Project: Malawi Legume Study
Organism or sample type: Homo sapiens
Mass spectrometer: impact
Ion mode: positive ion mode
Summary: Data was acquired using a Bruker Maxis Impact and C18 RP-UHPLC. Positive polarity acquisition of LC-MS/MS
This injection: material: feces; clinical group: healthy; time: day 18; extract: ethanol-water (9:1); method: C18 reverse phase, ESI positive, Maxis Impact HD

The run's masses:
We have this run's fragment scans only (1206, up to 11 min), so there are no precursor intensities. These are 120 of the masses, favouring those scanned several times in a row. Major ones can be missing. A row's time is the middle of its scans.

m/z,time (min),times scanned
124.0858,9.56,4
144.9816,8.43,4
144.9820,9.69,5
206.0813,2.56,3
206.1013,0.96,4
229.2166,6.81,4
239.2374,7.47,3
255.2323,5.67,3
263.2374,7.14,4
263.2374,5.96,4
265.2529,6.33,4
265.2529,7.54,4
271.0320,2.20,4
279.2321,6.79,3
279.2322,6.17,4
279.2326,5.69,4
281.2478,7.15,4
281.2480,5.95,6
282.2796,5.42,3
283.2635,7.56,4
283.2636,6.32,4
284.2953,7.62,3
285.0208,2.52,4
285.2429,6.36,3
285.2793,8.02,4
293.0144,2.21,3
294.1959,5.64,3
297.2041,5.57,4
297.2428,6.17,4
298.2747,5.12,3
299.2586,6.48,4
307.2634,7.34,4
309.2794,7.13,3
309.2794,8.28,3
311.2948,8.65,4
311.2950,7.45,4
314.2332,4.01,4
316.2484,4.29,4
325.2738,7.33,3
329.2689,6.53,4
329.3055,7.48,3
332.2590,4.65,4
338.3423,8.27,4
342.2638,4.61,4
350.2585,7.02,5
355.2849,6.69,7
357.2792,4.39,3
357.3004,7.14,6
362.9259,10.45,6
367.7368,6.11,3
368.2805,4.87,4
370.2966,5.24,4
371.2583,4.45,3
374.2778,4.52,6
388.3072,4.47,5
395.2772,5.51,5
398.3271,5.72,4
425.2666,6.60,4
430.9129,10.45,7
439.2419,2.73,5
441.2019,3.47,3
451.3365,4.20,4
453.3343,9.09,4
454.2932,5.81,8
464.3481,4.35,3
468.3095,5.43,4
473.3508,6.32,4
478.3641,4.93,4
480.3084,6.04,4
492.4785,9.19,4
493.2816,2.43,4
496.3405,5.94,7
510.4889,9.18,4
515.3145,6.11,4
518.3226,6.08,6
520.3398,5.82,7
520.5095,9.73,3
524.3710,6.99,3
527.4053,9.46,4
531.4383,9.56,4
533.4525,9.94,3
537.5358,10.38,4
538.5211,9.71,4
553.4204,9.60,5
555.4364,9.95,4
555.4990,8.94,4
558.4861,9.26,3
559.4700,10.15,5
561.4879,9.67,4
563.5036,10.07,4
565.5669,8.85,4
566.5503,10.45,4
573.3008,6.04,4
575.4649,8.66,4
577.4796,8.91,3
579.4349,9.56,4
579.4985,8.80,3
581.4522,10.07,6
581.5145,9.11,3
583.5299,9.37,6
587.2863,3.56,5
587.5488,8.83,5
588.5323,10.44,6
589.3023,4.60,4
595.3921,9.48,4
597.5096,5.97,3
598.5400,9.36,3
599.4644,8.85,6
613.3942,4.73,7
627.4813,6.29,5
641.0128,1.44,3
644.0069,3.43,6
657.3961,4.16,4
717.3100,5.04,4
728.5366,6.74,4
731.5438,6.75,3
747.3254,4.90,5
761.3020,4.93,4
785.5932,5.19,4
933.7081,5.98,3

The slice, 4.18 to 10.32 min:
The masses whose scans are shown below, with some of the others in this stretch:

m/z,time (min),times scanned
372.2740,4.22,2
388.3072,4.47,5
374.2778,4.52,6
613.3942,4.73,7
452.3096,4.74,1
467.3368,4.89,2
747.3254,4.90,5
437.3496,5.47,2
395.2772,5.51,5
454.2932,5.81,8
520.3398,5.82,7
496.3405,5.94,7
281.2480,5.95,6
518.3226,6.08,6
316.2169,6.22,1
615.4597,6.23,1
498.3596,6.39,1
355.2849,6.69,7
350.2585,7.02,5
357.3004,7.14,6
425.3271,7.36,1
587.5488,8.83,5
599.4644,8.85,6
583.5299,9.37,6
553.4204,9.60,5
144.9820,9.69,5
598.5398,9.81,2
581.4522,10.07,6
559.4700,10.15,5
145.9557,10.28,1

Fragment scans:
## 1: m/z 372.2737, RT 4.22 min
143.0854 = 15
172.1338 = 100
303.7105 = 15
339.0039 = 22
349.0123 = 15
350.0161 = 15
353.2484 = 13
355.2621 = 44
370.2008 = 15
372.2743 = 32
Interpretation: Low-mass fragments fit 143.0854 C11H11+. No formula scored well. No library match.

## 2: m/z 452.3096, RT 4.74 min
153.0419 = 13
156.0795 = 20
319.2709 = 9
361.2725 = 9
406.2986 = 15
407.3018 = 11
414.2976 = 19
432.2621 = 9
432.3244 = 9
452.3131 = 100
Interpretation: No formula scored well. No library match.

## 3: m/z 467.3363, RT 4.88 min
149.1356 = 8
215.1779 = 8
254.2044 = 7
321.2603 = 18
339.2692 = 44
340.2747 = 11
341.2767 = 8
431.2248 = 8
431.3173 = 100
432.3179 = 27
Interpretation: Likely formula C27H46O6 ([M+H]+, ion C27H47O6+).

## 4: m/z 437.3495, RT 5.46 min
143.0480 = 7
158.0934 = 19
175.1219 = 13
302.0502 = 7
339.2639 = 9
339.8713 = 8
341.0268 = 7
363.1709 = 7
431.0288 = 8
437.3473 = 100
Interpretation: Best ion formula, uncertain: C24H45N4O3+. This scan alone may not settle the call.

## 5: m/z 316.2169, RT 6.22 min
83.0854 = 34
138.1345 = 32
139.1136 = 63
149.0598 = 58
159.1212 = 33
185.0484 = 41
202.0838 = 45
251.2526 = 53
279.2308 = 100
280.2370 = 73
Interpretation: Low-mass fragments fit 83.0854 C6H11+. No formula scored well. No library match.

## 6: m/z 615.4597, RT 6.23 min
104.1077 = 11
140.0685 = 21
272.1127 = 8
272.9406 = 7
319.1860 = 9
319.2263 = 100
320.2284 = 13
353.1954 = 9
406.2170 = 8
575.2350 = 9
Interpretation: Best ion formula, uncertain: C36H64NaO6+. Another ion of the same compound would help confirm this.
Peak assignments: m/z 319.1860 C17H28NaO4+; m/z 319.2263 C20H31O3+; m/z 353.1954 C19H29O6+

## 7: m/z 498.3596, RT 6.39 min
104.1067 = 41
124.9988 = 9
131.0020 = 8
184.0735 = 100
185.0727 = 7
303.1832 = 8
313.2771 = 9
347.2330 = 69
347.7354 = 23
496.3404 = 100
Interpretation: Low-mass fragments fit 104.1067 C5H14NO+. No formula scored well. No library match.

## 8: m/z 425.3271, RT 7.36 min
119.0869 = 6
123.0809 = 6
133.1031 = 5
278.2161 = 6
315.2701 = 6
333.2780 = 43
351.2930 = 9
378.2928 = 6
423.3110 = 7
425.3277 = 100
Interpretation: No formula scored well. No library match.

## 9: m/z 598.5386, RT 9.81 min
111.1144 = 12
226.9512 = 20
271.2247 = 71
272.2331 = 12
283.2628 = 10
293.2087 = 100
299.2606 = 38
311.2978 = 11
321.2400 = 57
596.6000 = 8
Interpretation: Best ion formula, uncertain: C36H72NO5+. This scan alone may not settle the call.

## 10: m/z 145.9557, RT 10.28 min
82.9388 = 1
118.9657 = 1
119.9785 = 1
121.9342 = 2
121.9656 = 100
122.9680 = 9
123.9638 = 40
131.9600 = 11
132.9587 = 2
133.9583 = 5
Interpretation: Likely inorganic or metal-containing ion.

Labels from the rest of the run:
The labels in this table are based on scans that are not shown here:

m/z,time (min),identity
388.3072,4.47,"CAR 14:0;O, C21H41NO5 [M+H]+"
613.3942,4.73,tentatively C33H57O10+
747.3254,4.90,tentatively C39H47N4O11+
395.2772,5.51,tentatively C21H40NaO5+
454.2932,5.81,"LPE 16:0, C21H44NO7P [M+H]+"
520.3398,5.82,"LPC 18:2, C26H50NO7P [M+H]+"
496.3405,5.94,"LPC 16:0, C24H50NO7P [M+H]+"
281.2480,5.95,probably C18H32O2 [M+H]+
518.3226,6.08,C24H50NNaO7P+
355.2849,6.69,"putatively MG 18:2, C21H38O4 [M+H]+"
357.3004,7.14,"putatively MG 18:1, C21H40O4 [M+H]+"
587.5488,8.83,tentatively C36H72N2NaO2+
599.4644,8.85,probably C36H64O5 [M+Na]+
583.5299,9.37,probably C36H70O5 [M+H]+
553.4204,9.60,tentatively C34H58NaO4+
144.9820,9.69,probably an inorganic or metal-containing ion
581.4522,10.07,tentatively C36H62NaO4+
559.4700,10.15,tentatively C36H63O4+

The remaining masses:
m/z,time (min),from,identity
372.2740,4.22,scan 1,unlabelled
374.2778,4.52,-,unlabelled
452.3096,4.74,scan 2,unlabelled
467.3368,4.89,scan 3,probably C27H46O6 [M+H]+
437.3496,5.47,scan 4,tentatively C24H45N4O3+
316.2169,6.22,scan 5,unlabelled
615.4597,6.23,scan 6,tentatively C36H64NaO6+
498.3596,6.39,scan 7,unlabelled
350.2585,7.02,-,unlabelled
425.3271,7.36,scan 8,unlabelled
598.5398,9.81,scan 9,tentatively C36H72NO5+
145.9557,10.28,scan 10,probably an inorganic or metal-containing ion